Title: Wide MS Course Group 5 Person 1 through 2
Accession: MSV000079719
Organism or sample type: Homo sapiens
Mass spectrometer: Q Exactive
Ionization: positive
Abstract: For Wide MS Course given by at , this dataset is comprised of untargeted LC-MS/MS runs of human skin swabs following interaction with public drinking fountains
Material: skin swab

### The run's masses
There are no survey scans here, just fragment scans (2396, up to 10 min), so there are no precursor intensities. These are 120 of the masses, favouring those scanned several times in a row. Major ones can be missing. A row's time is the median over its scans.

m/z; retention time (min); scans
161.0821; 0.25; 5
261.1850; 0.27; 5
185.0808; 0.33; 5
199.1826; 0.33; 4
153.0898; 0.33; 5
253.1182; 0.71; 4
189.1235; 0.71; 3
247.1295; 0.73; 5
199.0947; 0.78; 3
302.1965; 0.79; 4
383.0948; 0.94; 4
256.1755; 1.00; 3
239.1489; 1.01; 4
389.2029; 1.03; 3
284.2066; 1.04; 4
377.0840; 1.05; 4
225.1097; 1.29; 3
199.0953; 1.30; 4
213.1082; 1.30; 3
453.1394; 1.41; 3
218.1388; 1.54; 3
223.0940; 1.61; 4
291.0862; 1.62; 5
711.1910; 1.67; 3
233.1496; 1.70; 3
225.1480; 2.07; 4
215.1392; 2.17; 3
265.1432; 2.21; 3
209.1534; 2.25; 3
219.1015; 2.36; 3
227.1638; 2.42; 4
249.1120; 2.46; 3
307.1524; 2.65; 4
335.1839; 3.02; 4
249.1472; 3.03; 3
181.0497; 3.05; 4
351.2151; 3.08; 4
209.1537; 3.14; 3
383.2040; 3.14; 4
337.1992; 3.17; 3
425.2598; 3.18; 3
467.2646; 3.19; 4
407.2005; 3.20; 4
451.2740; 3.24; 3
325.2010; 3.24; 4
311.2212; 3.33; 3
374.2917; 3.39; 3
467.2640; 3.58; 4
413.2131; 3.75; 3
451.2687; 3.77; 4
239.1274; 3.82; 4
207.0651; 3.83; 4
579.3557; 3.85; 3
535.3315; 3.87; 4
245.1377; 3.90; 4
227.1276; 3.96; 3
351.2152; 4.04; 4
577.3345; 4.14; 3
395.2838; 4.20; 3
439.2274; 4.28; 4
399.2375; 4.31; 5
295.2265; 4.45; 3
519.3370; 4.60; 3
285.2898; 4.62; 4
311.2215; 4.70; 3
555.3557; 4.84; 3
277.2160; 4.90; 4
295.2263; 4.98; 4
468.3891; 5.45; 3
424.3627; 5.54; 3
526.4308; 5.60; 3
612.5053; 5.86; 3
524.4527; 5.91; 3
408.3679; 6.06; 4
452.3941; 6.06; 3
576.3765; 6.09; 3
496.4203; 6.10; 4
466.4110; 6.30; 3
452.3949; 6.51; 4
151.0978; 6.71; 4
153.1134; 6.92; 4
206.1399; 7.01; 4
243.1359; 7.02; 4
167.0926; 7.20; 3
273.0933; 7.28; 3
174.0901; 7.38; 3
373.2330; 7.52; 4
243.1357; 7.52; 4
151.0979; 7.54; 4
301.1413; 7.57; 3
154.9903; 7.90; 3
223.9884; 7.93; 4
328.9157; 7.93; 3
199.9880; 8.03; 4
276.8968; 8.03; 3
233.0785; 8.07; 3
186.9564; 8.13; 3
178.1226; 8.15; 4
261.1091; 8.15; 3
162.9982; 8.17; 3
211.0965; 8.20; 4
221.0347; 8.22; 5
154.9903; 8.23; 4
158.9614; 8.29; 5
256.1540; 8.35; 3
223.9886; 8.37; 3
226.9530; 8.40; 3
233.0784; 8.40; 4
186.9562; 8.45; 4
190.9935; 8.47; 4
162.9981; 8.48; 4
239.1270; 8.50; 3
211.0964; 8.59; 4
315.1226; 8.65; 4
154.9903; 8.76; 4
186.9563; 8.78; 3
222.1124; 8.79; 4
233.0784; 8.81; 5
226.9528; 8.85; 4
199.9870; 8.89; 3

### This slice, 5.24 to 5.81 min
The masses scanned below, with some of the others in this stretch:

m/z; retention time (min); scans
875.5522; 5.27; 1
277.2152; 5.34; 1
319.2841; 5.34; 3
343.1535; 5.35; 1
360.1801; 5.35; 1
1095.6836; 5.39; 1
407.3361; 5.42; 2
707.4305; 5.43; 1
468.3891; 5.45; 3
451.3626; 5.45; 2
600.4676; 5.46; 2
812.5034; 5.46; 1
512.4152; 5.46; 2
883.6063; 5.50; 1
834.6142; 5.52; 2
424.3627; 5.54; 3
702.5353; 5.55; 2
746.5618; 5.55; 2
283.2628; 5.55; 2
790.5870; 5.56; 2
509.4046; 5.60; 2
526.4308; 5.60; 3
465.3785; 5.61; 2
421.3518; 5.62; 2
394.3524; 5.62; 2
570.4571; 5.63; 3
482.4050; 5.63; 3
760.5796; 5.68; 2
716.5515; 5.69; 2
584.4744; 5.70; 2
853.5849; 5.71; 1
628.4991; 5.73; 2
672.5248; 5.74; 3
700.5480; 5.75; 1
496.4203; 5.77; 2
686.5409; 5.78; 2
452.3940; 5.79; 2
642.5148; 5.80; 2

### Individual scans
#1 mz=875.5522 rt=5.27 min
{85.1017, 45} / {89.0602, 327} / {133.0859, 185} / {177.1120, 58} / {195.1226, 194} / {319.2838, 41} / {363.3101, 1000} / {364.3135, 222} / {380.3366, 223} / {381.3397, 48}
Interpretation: Fragments with one fitting formula: 133.0859 C6H13O3+, 89.0602 C4H9O2+. Commonly read as 133.0859 (polyethylene glycol unit), 89.0602 (polyethylene glycol unit), though other structures fit. No formula scored well. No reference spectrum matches.

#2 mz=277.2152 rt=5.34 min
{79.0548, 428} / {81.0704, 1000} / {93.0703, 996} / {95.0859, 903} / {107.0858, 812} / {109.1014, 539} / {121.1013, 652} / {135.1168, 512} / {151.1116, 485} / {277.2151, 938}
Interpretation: Best ion formula, uncertain: C16H30NaO2+. Another ion of the same compound would help confirm this. (p = 0.80).
Peaks:
- 79.0548 C6H7+
- 81.0704 C6H9+
- 93.0703 C7H9+
- 95.0859 C7H11+
- 107.0858 C8H11+
- 109.1014 C8H13+
- 121.1013 C9H13+
- 135.1168 C10H15+
- 151.1116 C10H15O+
- 277.2151 C16H30NaO2+ precursor

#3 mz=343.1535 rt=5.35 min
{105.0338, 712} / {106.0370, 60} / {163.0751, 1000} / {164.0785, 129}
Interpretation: [M+H]+ of C20H22O5; best candidate, uncertain: Di(propylene glycol) dibenzoate, CC(COCC(C)OC(=O)c1ccccc1)OC(=O)c1ccccc1. (p = 0.61). Class: Benzene and substituted derivatives.
Peaks:
- 105.0338 C7H5O+
- 163.0751 C10H11O2+
Possible structures for C20H22O5 [M+H]+ (probability):
- 61% Di(propylene glycol) dibenzoate, CC(COCC(C)OC(=O)c1ccccc1)OC(=O)c1ccccc1
- 11% 2-(2-benzoyloxypropoxy)propyl benzoate, CC(COC(=O)c1ccccc1)OCC(C)OC(=O)c1ccccc1
- 10% 3-(3-benzoyloxypropoxy)propyl benzoate, O=C(OCCCOCCCOC(=O)c1ccccc1)c1ccccc1
- 9% 2-(1-benzoyloxypropan-2-yloxy)propyl benzoate, CC(COC(=O)c1ccccc1)OC(C)COC(=O)c1ccccc1
- 9% other

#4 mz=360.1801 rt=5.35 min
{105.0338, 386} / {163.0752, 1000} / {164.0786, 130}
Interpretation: Appears at about the same time as scan 3, and the two masses fit one molecule, C20H22O5, as [M+H]+ there and [M+NH4]+ here. [M+NH4]+ of C20H22O5; best candidate, uncertain: Di(propylene glycol) dibenzoate, CC(COCC(C)OC(=O)c1ccccc1)OC(=O)c1ccccc1. (p = 0.63). Class: Benzene and substituted derivatives.
Peaks:
- 105.0338 C7H5O+
- 163.0752 C10H11O2+
Possible structures for C20H22O5 [M+NH4]+ (probability):
- 63% Di(propylene glycol) dibenzoate, CC(COCC(C)OC(=O)c1ccccc1)OC(=O)c1ccccc1
- 14% 2-(2-benzoyloxypropoxy)propyl benzoate, CC(COC(=O)c1ccccc1)OCC(C)OC(=O)c1ccccc1
- 6% 2-(1-benzoyloxypropan-2-yloxy)propyl benzoate, CC(COC(=O)c1ccccc1)OC(C)COC(=O)c1ccccc1
- 4% 3-(3-benzoyloxypropoxy)propyl benzoate, O=C(OCCCOCCCOC(=O)c1ccccc1)c1ccccc1
- 13% other

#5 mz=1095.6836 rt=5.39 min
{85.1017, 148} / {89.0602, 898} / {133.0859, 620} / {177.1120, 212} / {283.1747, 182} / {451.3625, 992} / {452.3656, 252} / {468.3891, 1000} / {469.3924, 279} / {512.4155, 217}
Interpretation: Fragments with one fitting formula: 133.0859 C6H13O3+, 89.0602 C4H9O2+, 85.1017 C6H13+. Commonly read as 133.0859 (polyethylene glycol unit), 89.0602 (polyethylene glycol unit), though other structures fit. No formula scored well. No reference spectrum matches.

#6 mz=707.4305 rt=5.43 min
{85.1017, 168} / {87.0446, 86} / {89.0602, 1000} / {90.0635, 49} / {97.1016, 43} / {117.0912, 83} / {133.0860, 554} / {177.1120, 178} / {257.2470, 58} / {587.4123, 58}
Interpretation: Fragments with one fitting formula: 133.0860 C6H13O3+, 117.0912 C6H13O2+, 89.0602 C4H9O2+, 87.0446 C4H7O2+, 85.1017 C6H13+. Commonly read as 133.0860 (polyethylene glycol unit), 89.0602 (polyethylene glycol unit), though other structures fit. No formula scored well. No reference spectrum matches.

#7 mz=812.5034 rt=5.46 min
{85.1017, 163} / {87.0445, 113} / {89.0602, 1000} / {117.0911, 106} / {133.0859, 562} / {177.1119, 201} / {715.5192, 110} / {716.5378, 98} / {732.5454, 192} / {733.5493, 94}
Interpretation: Tentatively CCCCCCCCCCCCOCCOCCOCCOCCOCCOCCOCCOCCOCCOCCOCCOCCOS(=O)(=O)O or a related isomer (C36H74O16S, [M+NH4]+). (p = 0.54).
Peaks:
- 85.1017 C6H13+
- 87.0445 C4H7O2+
- 89.0602 C4H9O2+
- 117.0911 C6H13O2+
- 133.0859 C6H13O3+
- 177.1119 C8H17O4+
- 715.5192 C36H75O13+

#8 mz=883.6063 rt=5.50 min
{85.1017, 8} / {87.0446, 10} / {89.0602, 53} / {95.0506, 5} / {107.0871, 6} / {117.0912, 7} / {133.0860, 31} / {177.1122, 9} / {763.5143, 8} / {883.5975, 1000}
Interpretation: Fragments with one fitting formula: 133.0860 C6H13O3+, 117.0912 C6H13O2+, 89.0602 C4H9O2+, 87.0446 C4H7O2+, 85.1017 C6H13+. Commonly read as 133.0860 (polyethylene glycol unit), 89.0602 (polyethylene glycol unit), though other structures fit. No formula scored well. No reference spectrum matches.

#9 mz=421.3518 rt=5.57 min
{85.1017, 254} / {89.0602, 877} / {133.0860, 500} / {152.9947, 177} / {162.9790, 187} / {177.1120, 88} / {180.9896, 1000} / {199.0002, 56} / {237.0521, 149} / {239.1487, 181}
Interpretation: Ion C23H49O6+, likely [M+H]+ of C23H48O6; structure open. (p = 0.92). Class: Organooxygen compounds.
Peaks:
- 85.1017 C6H13+
- 239.1487 C10H23O6+
Possible structures for C23H48O6 [M+H]+ (probability):
- 26% 2-[2-[2-[2-(2-tridecoxyethoxy)ethoxy]ethoxy]ethoxy]ethanol, CCCCCCCCCCCCCOCCOCCOCCOCCOCCO
- 74% other

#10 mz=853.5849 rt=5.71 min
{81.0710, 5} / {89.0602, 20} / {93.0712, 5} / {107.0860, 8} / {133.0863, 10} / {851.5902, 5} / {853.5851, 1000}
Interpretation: Ion C42H86NaO15+, likely [M+Na]+ of C42H86O15; structure open. (p = 0.74). Class: Organooxygen compounds. Another ion of the same compound would help confirm this.
Peaks:
- 89.0602 C4H9O2+
- 107.0860 C8H11+
- 133.0863 C6H13O3+
- 853.5851 C42H86NaO15+ precursor

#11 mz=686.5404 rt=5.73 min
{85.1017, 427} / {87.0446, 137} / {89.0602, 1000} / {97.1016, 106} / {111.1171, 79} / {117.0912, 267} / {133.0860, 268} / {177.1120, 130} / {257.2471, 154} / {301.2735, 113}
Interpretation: Tentatively CCCCCCCCCCCCCCCOCCOCCOCCOCCOCCOCCOCCOCCOCCOCCO or a related isomer (C35H72O11, [M+NH4]+). (p = 0.52). Class: Organooxygen compounds.
Peaks:
- 85.1017 C6H13+
- 87.0446 C4H7O2+
- 89.0602 C4H9O2+
- 97.1016 C7H13+
- 111.1171 C8H15+
- 117.0912 C6H13O2+
- 133.0860 C6H13O3+
- 177.1120 C8H17O4+
- 257.2471 C16H33O2+
- 301.2735 C18H37O3+

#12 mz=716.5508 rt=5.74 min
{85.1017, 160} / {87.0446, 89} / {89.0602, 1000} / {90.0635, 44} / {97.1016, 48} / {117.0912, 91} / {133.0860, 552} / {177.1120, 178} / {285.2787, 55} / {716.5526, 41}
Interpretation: Tentatively CCCCCCCCCCCCCCOCCOCCOCCOCCOCCOCCOCCOCCOCCOCCOCCO or a related isomer (C36H74O12, [M+NH4]+). (p = 0.69). Class: Organooxygen compounds.
Peaks:
- 85.1017 C6H13+
- 87.0446 C4H7O2+
- 89.0602 C4H9O2+
- 97.1016 C7H13+
- 117.0912 C6H13O2+
- 133.0860 C6H13O3+
- 177.1120 C8H17O4+
- 285.2787 C18H37O2+
- 716.5526 C36H78NO12+ precursor

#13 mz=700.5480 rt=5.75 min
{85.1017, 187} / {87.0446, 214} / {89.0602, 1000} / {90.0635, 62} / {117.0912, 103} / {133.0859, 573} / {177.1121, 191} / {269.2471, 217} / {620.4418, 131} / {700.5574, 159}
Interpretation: Fragments with one fitting formula: 133.0859 C6H13O3+, 117.0912 C6H13O2+, 89.0602 C4H9O2+, 87.0446 C4H7O2+, 85.1017 C6H13+. Commonly read as 133.0859 (polyethylene glycol unit), 89.0602 (polyethylene glycol unit), though other structures fit. No formula scored well. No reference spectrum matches.

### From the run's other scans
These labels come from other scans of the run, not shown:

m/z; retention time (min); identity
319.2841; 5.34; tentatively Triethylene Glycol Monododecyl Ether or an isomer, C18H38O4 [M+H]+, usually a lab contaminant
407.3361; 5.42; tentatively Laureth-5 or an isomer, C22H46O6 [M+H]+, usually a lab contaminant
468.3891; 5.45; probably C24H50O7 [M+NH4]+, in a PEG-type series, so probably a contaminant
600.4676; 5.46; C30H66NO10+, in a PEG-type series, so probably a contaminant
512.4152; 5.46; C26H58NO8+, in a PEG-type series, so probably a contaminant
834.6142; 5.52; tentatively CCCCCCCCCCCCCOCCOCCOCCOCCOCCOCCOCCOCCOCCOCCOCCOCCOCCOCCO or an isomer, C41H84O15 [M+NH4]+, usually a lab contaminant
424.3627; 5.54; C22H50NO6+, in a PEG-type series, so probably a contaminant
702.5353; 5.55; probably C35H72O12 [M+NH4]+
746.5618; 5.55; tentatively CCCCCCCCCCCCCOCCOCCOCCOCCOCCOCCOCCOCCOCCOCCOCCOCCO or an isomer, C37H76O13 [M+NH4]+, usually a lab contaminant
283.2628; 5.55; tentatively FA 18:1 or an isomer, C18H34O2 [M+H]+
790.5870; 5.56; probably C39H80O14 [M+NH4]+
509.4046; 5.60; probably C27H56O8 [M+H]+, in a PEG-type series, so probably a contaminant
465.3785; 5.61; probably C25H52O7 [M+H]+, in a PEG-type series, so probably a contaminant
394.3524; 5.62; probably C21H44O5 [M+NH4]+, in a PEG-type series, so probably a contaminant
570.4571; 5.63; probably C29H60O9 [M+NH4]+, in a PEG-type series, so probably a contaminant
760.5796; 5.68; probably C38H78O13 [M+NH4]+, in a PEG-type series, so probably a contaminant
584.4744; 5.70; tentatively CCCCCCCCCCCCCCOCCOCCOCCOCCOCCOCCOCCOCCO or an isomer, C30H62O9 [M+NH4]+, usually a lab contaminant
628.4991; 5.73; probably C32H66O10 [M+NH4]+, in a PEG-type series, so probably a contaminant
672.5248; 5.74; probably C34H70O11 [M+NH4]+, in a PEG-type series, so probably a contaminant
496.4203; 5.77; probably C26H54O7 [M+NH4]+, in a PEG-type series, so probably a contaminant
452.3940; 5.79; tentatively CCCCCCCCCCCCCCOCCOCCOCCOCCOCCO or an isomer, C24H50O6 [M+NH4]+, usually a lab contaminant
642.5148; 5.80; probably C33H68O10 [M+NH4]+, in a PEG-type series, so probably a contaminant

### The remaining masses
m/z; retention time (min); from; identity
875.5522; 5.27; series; likely a PEG-type polymer or detergent, in a series with steps of C2H4O
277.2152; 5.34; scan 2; tentatively C16H30NaO2+
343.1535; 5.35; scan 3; tentatively Di(propylene glycol) dibenzoate, C20H22O5 [M+H]+, usually a lab contaminant
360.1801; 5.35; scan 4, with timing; probably [M+NH4]+ of the molecule that gives 343.1535 (tentatively Di(propylene glycol) dibenzoate), usually a lab contaminant
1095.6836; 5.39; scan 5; unassigned
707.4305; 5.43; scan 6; unassigned
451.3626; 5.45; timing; probably [M+H]+ of the molecule that gives 468.3891 (C24H50O7), in a PEG-type series, so probably a contaminant
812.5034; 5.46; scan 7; tentatively CCCCCCCCCCCCOCCOCCOCCOCCOCCOCCOCCOCCOCCOCCOCCOCCOS(=O)(=O)O or an isomer, C36H74O16S [M+NH4]+, usually a lab contaminant
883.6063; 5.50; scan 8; unassigned
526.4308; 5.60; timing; probably [M+NH4]+ of the molecule that gives 509.4046 (C27H56O8), in a PEG-type series, so probably a contaminant
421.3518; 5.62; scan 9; probably C23H48O6 [M+H]+, in a PEG-type series, so probably a contaminant
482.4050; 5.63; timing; probably [M+NH4]+ of the molecule that gives 465.3785 (C25H52O7), in a PEG-type series, so probably a contaminant
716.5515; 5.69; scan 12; tentatively CCCCCCCCCCCCCCOCCOCCOCCOCCOCCOCCOCCOCCOCCOCCOCCO or an isomer, C36H74O12 [M+NH4]+, usually a lab contaminant
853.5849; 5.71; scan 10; probably C42H86O15 [M+Na]+
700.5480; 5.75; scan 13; unassigned
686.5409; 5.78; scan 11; tentatively CCCCCCCCCCCCCCCOCCOCCOCCOCCOCCOCCOCCOCCOCCOCCO or an isomer, C35H72O11 [M+NH4]+, usually a lab contaminant

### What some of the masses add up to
- At 5.35 min, 2 masses probably come from one molecule, tentatively Di(propylene glycol) dibenzoate (C20H22O5), usually a lab contaminant: 343.1535 [M+H]+ and 360.1801 [M+NH4]+.
- At 5.45 min, 2 masses probably come from one molecule, C24H50O7, in a PEG-type series, so probably a contaminant: 468.3891 [M+NH4]+ and 451.3626 [M+H]+.
- At 5.60 min, 2 masses probably come from one molecule, C27H56O8, in a PEG-type series, so probably a contaminant: 509.4046 [M+H]+ and 526.4308 [M+NH4]+.
- At 5.61 min, 2 masses probably come from one molecule, C25H52O7, in a PEG-type series, so probably a contaminant: 465.3785 [M+H]+ and 482.4050 [M+NH4]+.